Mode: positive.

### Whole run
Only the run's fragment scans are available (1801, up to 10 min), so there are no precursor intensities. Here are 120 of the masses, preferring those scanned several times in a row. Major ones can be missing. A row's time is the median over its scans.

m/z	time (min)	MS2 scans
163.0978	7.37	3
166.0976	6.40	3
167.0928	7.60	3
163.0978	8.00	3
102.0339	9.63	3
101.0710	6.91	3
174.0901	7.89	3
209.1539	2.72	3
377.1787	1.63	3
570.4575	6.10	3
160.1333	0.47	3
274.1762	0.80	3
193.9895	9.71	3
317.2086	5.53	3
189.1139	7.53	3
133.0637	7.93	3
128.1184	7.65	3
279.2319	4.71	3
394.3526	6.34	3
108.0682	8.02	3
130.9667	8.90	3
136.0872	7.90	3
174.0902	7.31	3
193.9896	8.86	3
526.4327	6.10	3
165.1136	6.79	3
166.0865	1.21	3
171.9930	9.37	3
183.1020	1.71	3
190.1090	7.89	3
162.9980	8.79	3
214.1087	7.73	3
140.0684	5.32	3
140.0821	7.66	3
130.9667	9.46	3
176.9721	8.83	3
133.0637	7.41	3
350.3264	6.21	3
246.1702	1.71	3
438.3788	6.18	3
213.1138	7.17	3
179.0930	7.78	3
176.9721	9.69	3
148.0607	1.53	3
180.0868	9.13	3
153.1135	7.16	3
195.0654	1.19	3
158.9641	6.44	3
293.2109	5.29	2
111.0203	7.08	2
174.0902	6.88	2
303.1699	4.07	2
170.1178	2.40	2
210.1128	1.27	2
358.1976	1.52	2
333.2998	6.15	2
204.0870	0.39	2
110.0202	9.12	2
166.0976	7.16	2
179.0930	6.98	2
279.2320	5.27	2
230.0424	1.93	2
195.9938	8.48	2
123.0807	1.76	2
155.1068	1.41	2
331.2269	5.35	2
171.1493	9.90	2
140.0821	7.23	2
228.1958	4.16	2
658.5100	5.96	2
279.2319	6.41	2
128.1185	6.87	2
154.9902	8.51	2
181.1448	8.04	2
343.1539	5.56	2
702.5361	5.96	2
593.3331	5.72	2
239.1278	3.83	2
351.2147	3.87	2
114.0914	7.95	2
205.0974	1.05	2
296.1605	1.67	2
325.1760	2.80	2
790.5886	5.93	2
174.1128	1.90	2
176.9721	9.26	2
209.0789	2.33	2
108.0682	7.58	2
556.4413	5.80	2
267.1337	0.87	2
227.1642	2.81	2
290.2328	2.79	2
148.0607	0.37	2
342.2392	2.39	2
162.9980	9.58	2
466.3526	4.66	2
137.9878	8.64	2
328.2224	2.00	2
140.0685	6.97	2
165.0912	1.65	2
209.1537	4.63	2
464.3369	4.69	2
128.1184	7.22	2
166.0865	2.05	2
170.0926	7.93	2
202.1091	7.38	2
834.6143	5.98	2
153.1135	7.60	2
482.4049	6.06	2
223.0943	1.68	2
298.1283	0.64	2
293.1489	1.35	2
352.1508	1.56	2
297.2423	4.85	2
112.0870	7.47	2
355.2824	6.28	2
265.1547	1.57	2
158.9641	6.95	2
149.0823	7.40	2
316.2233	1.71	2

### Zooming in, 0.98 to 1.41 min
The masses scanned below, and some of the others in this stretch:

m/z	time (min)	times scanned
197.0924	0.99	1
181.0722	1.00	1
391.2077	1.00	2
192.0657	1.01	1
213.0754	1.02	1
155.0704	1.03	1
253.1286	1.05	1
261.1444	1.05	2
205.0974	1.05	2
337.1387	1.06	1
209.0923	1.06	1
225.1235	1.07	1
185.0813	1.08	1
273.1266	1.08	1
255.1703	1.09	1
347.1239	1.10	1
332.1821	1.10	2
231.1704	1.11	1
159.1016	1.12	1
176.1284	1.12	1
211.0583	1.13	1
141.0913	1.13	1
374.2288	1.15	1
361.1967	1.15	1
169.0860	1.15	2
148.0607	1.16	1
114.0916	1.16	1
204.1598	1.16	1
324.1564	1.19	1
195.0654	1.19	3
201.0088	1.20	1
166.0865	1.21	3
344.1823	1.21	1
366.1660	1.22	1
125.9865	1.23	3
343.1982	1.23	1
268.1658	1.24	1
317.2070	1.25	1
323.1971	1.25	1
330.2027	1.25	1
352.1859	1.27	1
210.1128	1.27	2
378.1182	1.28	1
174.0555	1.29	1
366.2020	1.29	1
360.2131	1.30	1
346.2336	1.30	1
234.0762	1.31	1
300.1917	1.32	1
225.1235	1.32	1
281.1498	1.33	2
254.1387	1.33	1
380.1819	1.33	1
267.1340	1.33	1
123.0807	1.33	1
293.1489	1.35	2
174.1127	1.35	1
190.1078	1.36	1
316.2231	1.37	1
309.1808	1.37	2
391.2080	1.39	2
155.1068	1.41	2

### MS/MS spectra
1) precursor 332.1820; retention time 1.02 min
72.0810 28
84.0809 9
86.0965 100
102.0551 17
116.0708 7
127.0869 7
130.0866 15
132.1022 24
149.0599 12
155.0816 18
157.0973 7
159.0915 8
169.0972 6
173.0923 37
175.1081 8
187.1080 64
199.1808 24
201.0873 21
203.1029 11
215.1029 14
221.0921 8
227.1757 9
Ion C14H26N3O6+, likely [M+H]+ of C14H25N3O6; structure open.
Annotated peaks: 227.1757 C12H23N2O2+; 221.0921 C11H13N2O3+; 215.1029 C9H15N2O4+; 203.1029 C8H15N2O4+; 201.0873 C8H13N2O4+; 199.1808 C11H23N2O+; 187.1080 C8H15N2O3+; 175.1081 C7H15N2O3+; 173.0923 C7H13N2O3+; 169.0972 C8H13N2O2+; 159.0915 C10H11N2+; 157.0973 C7H13N2O2+; 155.0816 C7H11N2O2+; 149.0599 C9H9O2+; 132.1022 C6H14NO2+; 130.0866 C6H12NO2+; 127.0869 C6H11N2O+; 116.0708 C5H10NO2+; 102.0551 C4H8NO2+; 86.0965 C5H12N+; 84.0809 C5H10N+; 72.0810 C4H10N+

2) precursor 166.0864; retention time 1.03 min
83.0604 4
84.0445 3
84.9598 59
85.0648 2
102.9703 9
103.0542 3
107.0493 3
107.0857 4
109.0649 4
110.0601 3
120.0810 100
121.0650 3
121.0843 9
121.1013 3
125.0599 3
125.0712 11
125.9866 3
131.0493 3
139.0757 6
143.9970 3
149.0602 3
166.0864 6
Likely Phenylalanine, NC(Cc1ccccc1)C(=O)O (C9H11NO2, [M+H]+).
Annotated peaks: 166.0864 precursor; 139.0757 C8H11O2+ (loss of HCN); 120.0810 C8H10N+ phenylalanine immonium; 109.0649 C7H9O+ (loss of C2H3NO); 107.0857 C8H11+ (loss of CHNO2)
Candidates for C9H11NO2 [M+H]+, with the chance of each: 0.87 Phenylalanine, NC(Cc1ccccc1)C(=O)O; 0.13 other

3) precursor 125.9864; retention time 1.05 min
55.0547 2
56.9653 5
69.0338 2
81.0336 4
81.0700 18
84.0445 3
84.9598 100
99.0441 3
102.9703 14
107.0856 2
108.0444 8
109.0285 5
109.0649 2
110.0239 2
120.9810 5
Probably not a sample metabolite as such: calcium adduct ion, CaC3H4NO2+.

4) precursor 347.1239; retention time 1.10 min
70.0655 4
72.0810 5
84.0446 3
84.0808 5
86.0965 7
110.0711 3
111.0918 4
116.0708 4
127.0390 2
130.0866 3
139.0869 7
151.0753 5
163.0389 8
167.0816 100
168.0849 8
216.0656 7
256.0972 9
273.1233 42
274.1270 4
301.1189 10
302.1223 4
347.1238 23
Ion C17H19N2O6+, likely [M+H]+ of C17H18N2O6; structure open.
Annotated peaks: 347.1238 precursor; 301.1189 C16H17N2O4+ (loss of CH2O2); 273.1233 C15H17N2O3+ (loss of C2H2O3); 256.0972 C15H14NO3+ (loss of C2H5NO3); 216.0656 C12H10NO3+; 167.0816 C8H11N2O2+; 163.0389 C9H7O3+; 151.0753 C9H11O2+; 139.0869 C7H11N2O+; 116.0708 C5H10NO2+; 86.0965 C5H12N+; 84.0808 C5H10N+; 72.0810 C4H10N+; 70.0655 C4H8N+

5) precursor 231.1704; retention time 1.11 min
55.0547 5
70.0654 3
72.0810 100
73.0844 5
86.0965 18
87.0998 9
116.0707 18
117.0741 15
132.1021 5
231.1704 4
Ion C11H23N2O3+, likely [M+H]+ of C11H22N2O3; structure open.
Annotated peaks: 231.1704 precursor; 132.1021 C6H14NO2+ (loss of C5H9NO); 116.0707 C5H10NO2+; 86.0965 C5H12N+; 72.0810 C4H10N+; 55.0547 C4H7+

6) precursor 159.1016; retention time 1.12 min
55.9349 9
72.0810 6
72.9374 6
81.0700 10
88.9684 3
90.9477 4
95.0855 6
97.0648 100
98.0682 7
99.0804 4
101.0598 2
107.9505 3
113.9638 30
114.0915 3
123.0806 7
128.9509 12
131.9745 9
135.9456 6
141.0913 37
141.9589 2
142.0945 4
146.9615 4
Ion C8H15O3+, likely [M+H]+ of C8H14O3; structure open.
Annotated peaks: 141.0913 C8H13O2+ (loss of H2O); 123.0806 C8H11O+ (loss of 2 H2O); 99.0804 C6H11O+ (loss of C2H4O2); 97.0648 C6H9O+ (loss of C2H6O2); 95.0855 C7H11+ (loss of CH2O2 + H2O); 81.0700 C6H9+ (loss of C2H6O3)

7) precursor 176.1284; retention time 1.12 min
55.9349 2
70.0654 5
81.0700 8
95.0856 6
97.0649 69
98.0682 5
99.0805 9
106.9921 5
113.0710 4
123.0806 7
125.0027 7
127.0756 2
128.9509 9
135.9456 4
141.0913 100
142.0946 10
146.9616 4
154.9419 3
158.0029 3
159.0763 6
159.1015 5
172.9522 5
Comes out with scan 6, and together they fit one molecule, C8H14O3, as [M+H]+ there and [M+NH4]+ here. That would make the ion C8H18NO3+.
Annotated peaks: 159.1015 C8H15O3+ (loss of NH3); 141.0913 C8H13O2+ (loss of H2O + NH3); 123.0806 C8H11O+ (loss of 2 H2O + NH3); 99.0805 C6H11O+ (loss of C2H7NO2); 97.0649 C6H9O+; 95.0856 C7H11+; 81.0700 C6H9+
Candidates for C8H14O3 [M+NH4]+, with the chance of each: 0.05 5-ethyl-5-[(1R)-1-hydroxyethyl]oxolan-2-one, CCC1(C(C)O)CCC(=O)O1; 0.05 4-ethyl-5-oxohexanoic acid, CCC(CCC(=O)O)C(C)=O; 0.04 6-(1-hydroxyethyl)-5-methyloxan-2-one, CC(O)C1OC(=O)CCC1C; 0.86 other

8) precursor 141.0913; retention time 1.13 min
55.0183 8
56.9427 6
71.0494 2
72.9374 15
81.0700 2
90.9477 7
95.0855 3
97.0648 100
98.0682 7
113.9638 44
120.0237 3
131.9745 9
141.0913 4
Elutes with scan 6, and the two masses fit one molecule, C8H14O3, as [M+H]+ there and [M+H-H2O]+ here. So this ion is probably C8H13O2+.
Annotated peaks: 141.0913 precursor; 97.0648 C6H9O+ (loss of C2H4O); 55.0183 C3H3O+ (loss of C5H10O)
Candidates for C8H12O2 [M+H]+, with the chance of each: 0.23 ethenyl hex-2-enoate, C=COC(=O)C=CCCC; 0.07 6-ethenoxyhex-1-en-3-one, C=COCCCC(=O)C=C; 0.05 CCCC=CC(=O)CC=O (in silico); 0.04 5-oxooct-6-enal, CC=CC(=O)CCCC=O; 0.04 ethenyl 4-methylpent-2-enoate, C=COC(=O)C=CC(C)C; 0.57 other

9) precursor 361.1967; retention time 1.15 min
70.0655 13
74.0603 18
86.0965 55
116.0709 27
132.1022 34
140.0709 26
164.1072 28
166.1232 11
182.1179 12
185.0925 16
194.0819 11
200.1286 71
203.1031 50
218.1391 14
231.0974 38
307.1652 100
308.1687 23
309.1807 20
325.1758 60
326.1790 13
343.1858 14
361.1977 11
Ion C16H29N2O7+, likely [M+H]+ of C16H28N2O7; structure open.
Annotated peaks: 361.1977 precursor; 343.1858 C16H27N2O6+ (loss of H2O); 325.1758 C16H25N2O5+ (loss of 2 H2O); 307.1652 C16H23N2O4+ (loss of 3 H2O); 231.0974 C9H15N2O5+; 218.1391 C10H20NO4+; 203.1031 C8H15N2O4+; 200.1286 C10H18NO3+; 194.0819 C10H12NO3+; 185.0925 C8H13N2O3+; 182.1179 C10H16NO2+; 166.1232 C10H16NO+; 164.1072 C10H14NO+; 140.0709 C7H10NO2+; 132.1022 C6H14NO2+; 116.0709 C5H10NO2+; 86.0965 C5H12N+; 74.0603 C3H8NO+; 70.0655 C4H8N+

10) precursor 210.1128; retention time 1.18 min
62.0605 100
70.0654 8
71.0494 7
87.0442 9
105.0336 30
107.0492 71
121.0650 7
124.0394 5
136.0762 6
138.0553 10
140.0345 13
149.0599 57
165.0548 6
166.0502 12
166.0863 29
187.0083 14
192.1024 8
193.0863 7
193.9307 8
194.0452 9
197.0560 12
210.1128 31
Composition C11H16NO3+; not identified further.
Annotated peaks: 210.1128 precursor; 193.0863 C11H13O3+ (loss of NH3); 192.1024 C11H14NO2+ (loss of H2O); 166.0863 C9H12NO2+ (loss of C2H4O); 166.0502 C8H8NO3+ (loss of C3H8); 165.0548 C9H9O3+ (loss of C2H7N); 149.0599 C9H9O2+ (loss of C2H7NO); 140.0345 C6H6NO3+ (loss of C5H10); 138.0553 C7H8NO2+ (loss of C4H8O); 136.0762 C8H10NO+ (loss of C3H6O2); 124.0394 C6H6NO2+ (loss of C5H10O); 121.0650 C8H9O+ (loss of C3H7NO2); 107.0492 C7H7O+; 105.0336 C7H5O+; 87.0442 C4H7O2+; 71.0494 C4H7O+; 70.0654 C4H8N+; 62.0605 C2H8NO+
Candidates for C11H15NO3 [M+H]+, with the chance of each: 0.06 NCCOC(=O)CCc1ccccc1O; 0.05 N-(2-hydroxyethyl)-3-(4-hydroxyphenyl)propanamide, O=C(CCc1ccc(O)cc1)NCCO; 0.04 N-(2-hydroxyethyl)-3-(2-hydroxyphenyl)propanamide, O=C(CCc1ccccc1O)NCCO; 0.85 other

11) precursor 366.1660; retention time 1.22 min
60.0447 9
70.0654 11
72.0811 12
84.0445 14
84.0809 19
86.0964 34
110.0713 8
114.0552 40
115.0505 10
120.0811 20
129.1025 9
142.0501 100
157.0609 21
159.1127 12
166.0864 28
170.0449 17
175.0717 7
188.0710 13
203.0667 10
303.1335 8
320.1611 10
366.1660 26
Ion C17H24N3O6+, likely [M+H]+ of C17H23N3O6; structure open.
Annotated peaks: 366.1660 precursor; 320.1611 C16H22N3O4+ (loss of CH2O2); 303.1335 C16H19N2O4+ (loss of CH5NO2); 203.0667 C7H11N2O5+; 188.0710 C11H10NO2+; 175.0717 C6H11N2O4+; 170.0449 C7H8NO4+; 166.0864 C9H12NO2+; 159.1127 C7H15N2O2+; 157.0609 C6H9N2O3+; 142.0501 C6H8NO3+; 129.1025 C6H13N2O+; 120.0811 C8H10N+; 115.0505 C4H7N2O2+; 114.0552 C5H8NO2+; 110.0713 C5H8N3+; 86.0964 C5H12N+; 84.0809 C5H10N+; 84.0445 C4H6NO+; 72.0811 C4H10N+; 70.0654 C4H8N+; 60.0447 C2H6NO+

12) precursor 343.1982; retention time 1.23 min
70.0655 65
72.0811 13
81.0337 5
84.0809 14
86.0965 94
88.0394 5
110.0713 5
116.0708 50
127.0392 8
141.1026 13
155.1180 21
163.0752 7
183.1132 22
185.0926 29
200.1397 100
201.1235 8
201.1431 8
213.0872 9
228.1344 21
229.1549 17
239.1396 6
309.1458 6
Ion C15H27N4O5+, likely [M+H]+ of C15H26N4O5; structure open.
Annotated peaks: 239.1396 C12H19N2O3+; 229.1549 C11H21N2O3+; 228.1344 C10H18N3O3+; 213.0872 C9H13N2O4+; 201.1235 C9H17N2O3+; 200.1397 C9H18N3O2+; 185.0926 C8H13N2O3+; 183.1132 C9H15N2O2+; 163.0752 C10H11O2+; 155.1180 C8H15N2O+; 141.1026 C7H13N2O+; 127.0392 C6H7O3+; 116.0708 C5H10NO2+; 110.0713 C5H8N3+; 88.0394 C3H6NO2+; 86.0965 C5H12N+; 84.0809 C5H10N+; 81.0337 C5H5O+; 72.0811 C4H10N+; 70.0655 C4H8N+
Candidates for C15H26N4O5 [M+H]+, with the chance of each: 0.12 Asn-Ile-Pro, CCC(C)C(NC(=O)C(N)CC(N)=O)C(=O)N1CCCC1C(=O)O; 0.06 Asn-Leu-Pro, CC(C)CC(NC(=O)C(N)CC(N)=O)C(=O)N1CCCC1C(=O)O; 0.82 other

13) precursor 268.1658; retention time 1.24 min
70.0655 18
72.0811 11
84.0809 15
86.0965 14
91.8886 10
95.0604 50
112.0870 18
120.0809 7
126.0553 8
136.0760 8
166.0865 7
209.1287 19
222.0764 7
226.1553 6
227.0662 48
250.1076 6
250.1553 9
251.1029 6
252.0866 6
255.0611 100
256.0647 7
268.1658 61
Best ion formula, uncertain: C13H22N3O3+.

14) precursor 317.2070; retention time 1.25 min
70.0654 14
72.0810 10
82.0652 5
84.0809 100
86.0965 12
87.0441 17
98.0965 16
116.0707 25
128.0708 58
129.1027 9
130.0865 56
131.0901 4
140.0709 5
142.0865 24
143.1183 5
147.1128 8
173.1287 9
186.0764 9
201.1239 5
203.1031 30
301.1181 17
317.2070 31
Ion C15H29N2O5+, likely [M+H]+ of C15H28N2O5; structure open.
Annotated peaks: 317.2070 precursor; 203.1031 C8H15N2O4+; 201.1239 C9H17N2O3+; 186.0764 C8H12NO4+; 173.1287 C8H17N2O2+; 147.1128 C6H15N2O2+; 143.1183 C7H15N2O+; 142.0865 C7H12NO2+; 140.0709 C7H10NO2+; 130.0865 C6H12NO2+; 129.1027 C6H13N2O+; 128.0708 C6H10NO2+; 116.0707 C5H10NO2+; 98.0965 C6H12N+; 87.0441 C4H7O2+; 86.0965 C5H12N+; 84.0809 C5H10N+; 82.0652 C5H8N+; 72.0810 C4H10N+; 70.0654 C4H8N+

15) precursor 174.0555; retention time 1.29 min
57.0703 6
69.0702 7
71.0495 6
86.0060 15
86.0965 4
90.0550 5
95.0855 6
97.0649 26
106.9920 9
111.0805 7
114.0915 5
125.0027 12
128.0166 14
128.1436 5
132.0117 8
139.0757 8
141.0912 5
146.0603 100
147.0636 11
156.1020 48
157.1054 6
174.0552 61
Composition C10H8NO2+; not identified further. This scan alone may not settle the call.

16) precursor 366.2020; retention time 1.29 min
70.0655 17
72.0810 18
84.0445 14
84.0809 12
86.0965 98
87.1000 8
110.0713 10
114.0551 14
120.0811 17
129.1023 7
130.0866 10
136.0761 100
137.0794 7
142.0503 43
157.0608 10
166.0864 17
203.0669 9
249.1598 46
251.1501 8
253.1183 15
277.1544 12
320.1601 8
Ion C18H28N3O5+, likely [M+H]+ of C18H27N3O5; structure open.
Annotated peaks: 320.1601 C16H22N3O4+ (loss of C2H6O); 277.1544 C15H21N2O3+ (loss of C3H7NO2); 253.1183 C12H17N2O4+; 249.1598 C14H21N2O2+; 203.0669 C7H11N2O5+; 166.0864 C9H12NO2+; 157.0608 C6H9N2O3+; 142.0503 C6H8NO3+; 136.0761 C8H10NO+; 130.0866 C6H12NO2+; 129.1023 C6H13N2O+; 120.0811 C8H10N+; 114.0551 C5H8NO2+; 110.0713 C5H8N3+; 86.0965 C5H12N+; 84.0809 C5H10N+; 84.0445 C4H6NO+; 72.0810 C4H10N+; 70.0655 C4H8N+

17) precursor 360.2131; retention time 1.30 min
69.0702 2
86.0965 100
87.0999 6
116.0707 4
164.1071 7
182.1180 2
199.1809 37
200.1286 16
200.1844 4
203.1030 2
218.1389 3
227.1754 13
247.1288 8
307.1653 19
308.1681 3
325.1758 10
[M+H]+ of C16H29N3O6; a weak lead is Leu-Leu-Asp, CC(C)CC(N)C(=O)NC(CC(C)C)C(=O)NC(CC(=O)O)C(=O)O or something close to it.
Annotated peaks: 325.1758 C16H25N2O5+ (loss of H2O + NH3); 307.1653 C16H23N2O4+ (loss of 2 H2O + NH3); 247.1288 C10H19N2O5+; 227.1754 C12H23N2O2+; 200.1286 C10H18NO3+; 199.1809 C11H23N2O+; 164.1071 C10H14NO+; 86.0965 C5H12N+
Candidates for C16H29N3O6 [M+H]+, with the chance of each: 0.30 Leu-Leu-Asp, CC(C)CC(N)C(=O)NC(CC(C)C)C(=O)NC(CC(=O)O)C(=O)O; 0.07 Leu-Ile-Asp, CCC(C)C(NC(=O)C(N)CC(C)C)C(=O)NC(CC(=O)O)C(=O)O; 0.05 Ile-Leu-Asp, CCC(C)C(N)C(=O)NC(CC(C)C)C(=O)NC(CC(=O)O)C(=O)O; 0.05 Ile-Ile-Asp, CCC(C)C(N)C(=O)NC(C(=O)NC(CC(=O)O)C(=O)O)C(C)CC; 0.53 other

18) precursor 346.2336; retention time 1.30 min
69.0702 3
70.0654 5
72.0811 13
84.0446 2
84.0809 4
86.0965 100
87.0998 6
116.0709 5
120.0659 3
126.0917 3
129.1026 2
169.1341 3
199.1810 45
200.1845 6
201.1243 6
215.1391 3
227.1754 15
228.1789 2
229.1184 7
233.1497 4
[M+H]+ of C16H31N3O5; a weak lead is Leu-Leu-Thr, CC(C)CC(N)C(=O)NC(CC(C)C)C(=O)NC(C(=O)O)C(C)O or something close to it.
Annotated peaks: 229.1184 C10H17N2O4+; 227.1754 C12H23N2O2+; 201.1243 C9H17N2O3+; 199.1810 C11H23N2O+; 116.0709 C5H10NO2+; 86.0965 C5H12N+; 84.0809 C5H10N+; 72.0811 C4H10N+; 70.0654 C4H8N+

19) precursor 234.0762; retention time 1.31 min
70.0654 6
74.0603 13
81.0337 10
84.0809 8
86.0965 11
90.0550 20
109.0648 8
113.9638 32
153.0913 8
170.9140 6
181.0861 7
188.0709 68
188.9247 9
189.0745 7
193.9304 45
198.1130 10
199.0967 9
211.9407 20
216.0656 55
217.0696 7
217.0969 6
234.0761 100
Best ion formula, uncertain: C12H12NO4+. This spectrum alone may not be enough to confirm it.

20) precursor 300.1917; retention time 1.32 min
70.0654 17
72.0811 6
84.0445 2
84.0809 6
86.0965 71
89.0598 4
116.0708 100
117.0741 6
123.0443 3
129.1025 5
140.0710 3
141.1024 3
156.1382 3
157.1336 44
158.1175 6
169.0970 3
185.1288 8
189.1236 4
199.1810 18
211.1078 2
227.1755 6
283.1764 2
Ion C14H26N3O4+, likely [M+H]+ of C14H25N3O4; structure open.
Annotated peaks: 227.1755 C12H23N2O2+ (loss of C2H3NO2); 199.1810 C11H23N2O+; 185.1288 C9H17N2O2+; 158.1175 C8H16NO2+; 157.1336 C8H17N2O+; 129.1025 C6H13N2O+; 116.0708 C5H10NO2+; 86.0965 C5H12N+; 84.0809 C5H10N+; 72.0811 C4H10N+; 70.0654 C4H8N+
Candidates for C14H25N3O4 [M+H]+, with the chance of each: 0.11 Ala-Ile-Pro, CCC(C)C(NC(=O)C(C)N)C(=O)N1CCCC1C(=O)O; 0.09 Ala-Leu-Pro, CC(C)CC(NC(=O)C(C)N)C(=O)N1CCCC1C(=O)O; 0.80 other

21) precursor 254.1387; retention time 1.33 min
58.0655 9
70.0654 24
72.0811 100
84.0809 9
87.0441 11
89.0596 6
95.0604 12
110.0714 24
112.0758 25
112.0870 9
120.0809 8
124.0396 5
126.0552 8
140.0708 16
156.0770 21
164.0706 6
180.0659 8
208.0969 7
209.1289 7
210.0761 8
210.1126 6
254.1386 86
Best ion formula, uncertain: C13H20NO4+.
Annotated peaks: 254.1386 precursor; 210.1126 C11H16NO3+ (loss of C2H4O); 210.0761 C10H12NO4+ (loss of C3H8); 208.0969 C11H14NO3+ (loss of C2H6O); 180.0659 C9H10NO3+ (loss of C4H10O); 164.0706 C9H10NO2+ (loss of C4H10O2); 140.0708 C7H10NO2+; 126.0552 C6H8NO2+; 124.0396 C6H6NO2+; 120.0809 C8H10N+; 112.0758 C6H10NO+; 89.0596 C4H9O2+; 87.0441 C4H7O2+; 84.0809 C5H10N+; 72.0811 C4H10N+; 70.0654 C4H8N+; 58.0655 C3H8N+

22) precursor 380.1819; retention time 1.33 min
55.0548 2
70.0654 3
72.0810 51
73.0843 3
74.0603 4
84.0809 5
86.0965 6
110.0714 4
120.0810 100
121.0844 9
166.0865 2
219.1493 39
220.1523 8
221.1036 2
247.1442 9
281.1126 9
[M+H]+ of C18H25N3O6; a weak lead is Val-Phe-Asp, CC(C)C(N)C(=O)NC(Cc1ccccc1)C(=O)NC(CC(=O)O)C(=O)O or something close to it.
Annotated peaks: 281.1126 C13H17N2O5+ (loss of C5H9NO); 247.1442 C14H19N2O2+; 219.1493 C13H19N2O+; 120.0810 C8H10N+; 110.0714 C5H8N3+; 86.0965 C5H12N+; 84.0809 C5H10N+; 72.0810 C4H10N+

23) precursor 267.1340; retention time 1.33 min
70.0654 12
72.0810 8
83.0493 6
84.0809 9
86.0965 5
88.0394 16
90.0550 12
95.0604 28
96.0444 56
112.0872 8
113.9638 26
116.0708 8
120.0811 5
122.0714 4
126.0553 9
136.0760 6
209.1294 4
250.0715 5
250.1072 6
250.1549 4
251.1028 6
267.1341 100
Best ion formula, uncertain: C13H19N2O4+.
Annotated peaks: 267.1341 precursor; 251.1028 C12H15N2O4+ (loss of CH4); 250.1072 C13H16NO4+ (loss of NH3); 209.1294 C11H17N2O2+ (loss of C2H2O2); 136.0760 C8H10NO+; 126.0553 C6H8NO2+; 120.0811 C8H10N+; 116.0708 C5H10NO2+; 96.0444 C5H6NO+; 95.0604 C5H7N2+; 90.0550 C3H8NO2+; 88.0394 C3H6NO2+; 86.0965 C5H12N+; 84.0809 C5H10N+; 83.0493 C5H7O+; 72.0810 C4H10N+; 70.0654 C4H8N+

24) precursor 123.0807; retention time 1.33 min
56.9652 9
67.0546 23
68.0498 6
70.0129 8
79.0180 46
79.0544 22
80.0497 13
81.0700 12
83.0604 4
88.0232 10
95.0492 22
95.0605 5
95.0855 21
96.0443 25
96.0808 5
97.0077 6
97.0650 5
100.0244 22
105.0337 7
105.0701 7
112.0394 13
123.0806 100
Ion C8H11O+, likely [M+H]+ of C8H10O; structure open.
Annotated peaks: 123.0806 precursor; 105.0701 C8H9+ (loss of H2O); 97.0650 C6H9O+ (loss of C2H2); 95.0855 C7H11+ (loss of CO); 95.0492 C6H7O+ (loss of C2H4); 81.0700 C6H9+ (loss of C2H2O); 79.0544 C6H7+ (loss of C2H4O); 79.0180 C5H3O+ (loss of C3H8); 67.0546 C5H7+ (loss of C3H4O)
Candidates for C8H10O [M+H]+, with the chance of each: 0.06 2-Methylbenzyl alcohol, Cc1ccccc1CO; 0.03 4-Ethylphenol, CCc1ccc(O)cc1; 0.03 1-Phenylethanol, CC(O)c1ccccc1; 0.88 other

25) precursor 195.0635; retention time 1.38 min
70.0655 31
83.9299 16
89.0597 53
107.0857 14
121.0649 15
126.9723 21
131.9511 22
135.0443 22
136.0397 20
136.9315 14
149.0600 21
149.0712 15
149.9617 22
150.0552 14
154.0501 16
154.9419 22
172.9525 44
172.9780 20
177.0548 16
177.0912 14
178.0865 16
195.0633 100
Low-mass fragments fit 154.0501 C7H8NO3+, 121.0649 C8H9O+, 107.0857 C8H11+, 89.0597 C4H9O2+. Often a marker: 89.0597 (polyethylene glycol unit); isomers are possible. No confident formula. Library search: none.

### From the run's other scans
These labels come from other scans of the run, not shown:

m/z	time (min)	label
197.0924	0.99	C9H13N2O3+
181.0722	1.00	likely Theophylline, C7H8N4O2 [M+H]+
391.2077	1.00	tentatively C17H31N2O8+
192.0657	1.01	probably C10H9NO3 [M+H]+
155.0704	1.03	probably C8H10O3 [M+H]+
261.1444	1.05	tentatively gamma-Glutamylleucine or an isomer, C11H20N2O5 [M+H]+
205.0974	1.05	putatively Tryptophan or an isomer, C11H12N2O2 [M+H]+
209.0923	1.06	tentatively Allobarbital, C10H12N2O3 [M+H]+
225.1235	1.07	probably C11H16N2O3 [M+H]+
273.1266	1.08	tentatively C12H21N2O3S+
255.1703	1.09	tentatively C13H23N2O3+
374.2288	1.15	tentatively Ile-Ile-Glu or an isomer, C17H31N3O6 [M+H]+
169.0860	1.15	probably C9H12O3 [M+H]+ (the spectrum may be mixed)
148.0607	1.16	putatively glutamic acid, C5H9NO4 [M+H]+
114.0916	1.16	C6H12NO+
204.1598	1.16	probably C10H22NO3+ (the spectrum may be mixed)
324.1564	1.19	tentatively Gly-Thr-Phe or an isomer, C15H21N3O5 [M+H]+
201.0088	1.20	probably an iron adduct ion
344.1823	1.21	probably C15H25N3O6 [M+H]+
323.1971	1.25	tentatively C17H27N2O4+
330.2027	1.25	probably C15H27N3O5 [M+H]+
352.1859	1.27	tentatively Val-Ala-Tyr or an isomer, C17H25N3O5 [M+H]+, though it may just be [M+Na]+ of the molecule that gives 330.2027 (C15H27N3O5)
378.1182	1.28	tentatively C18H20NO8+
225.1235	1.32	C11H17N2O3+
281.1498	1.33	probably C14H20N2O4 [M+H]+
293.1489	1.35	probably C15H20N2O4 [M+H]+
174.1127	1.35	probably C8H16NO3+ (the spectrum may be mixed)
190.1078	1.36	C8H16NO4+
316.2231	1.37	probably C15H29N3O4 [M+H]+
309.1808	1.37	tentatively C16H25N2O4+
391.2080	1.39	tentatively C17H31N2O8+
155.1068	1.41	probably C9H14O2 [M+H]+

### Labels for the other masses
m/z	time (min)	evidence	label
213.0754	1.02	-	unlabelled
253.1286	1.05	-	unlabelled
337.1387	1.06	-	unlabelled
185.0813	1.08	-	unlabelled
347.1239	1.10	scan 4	probably C17H18N2O6 [M+H]+
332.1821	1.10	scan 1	probably C14H25N3O6 [M+H]+
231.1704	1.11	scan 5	probably C11H22N2O3 [M+H]+
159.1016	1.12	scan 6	probably C8H14O3 [M+H]+
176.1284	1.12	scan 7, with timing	probably [M+NH4]+ of the molecule that gives 159.1016 (C8H14O3)
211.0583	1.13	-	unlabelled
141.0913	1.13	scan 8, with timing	probably [M+H-H2O]+ of the molecule that gives 159.1016 (C8H14O3)
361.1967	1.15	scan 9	probably C16H28N2O7 [M+H]+
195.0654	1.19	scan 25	unlabelled
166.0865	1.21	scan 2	likely Phenylalanine, C9H11NO2 [M+H]+
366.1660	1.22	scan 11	probably C17H23N3O6 [M+H]+
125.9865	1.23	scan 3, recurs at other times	probably a calcium adduct ion (perhaps background, or a peak's tail)
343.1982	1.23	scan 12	probably C15H26N4O5 [M+H]+
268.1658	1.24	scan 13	tentatively C13H22N3O3+
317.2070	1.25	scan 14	probably C15H28N2O5 [M+H]+
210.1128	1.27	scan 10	C11H16NO3+
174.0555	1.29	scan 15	probably C10H8NO2+
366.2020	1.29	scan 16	probably C18H27N3O5 [M+H]+
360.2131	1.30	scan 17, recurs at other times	tentatively Leu-Leu-Asp or an isomer, C16H29N3O6 [M+H]+ (perhaps background, or a peak's tail)
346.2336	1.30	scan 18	tentatively Leu-Leu-Thr or an isomer, C16H31N3O5 [M+H]+
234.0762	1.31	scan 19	tentatively C12H12NO4+
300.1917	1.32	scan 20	probably C14H25N3O4 [M+H]+
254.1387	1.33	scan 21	tentatively C13H20NO4+
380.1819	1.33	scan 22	tentatively Val-Phe-Asp or an isomer, C18H25N3O6 [M+H]+
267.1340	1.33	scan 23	tentatively C13H19N2O4+
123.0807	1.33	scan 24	probably C8H10O [M+H]+

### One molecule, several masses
- At 1.12 min, 3 masses probably come from one molecule, C8H14O3: 159.1016 [M+H]+, 176.1284 [M+NH4]+ and 141.0913 [M+H-H2O]+.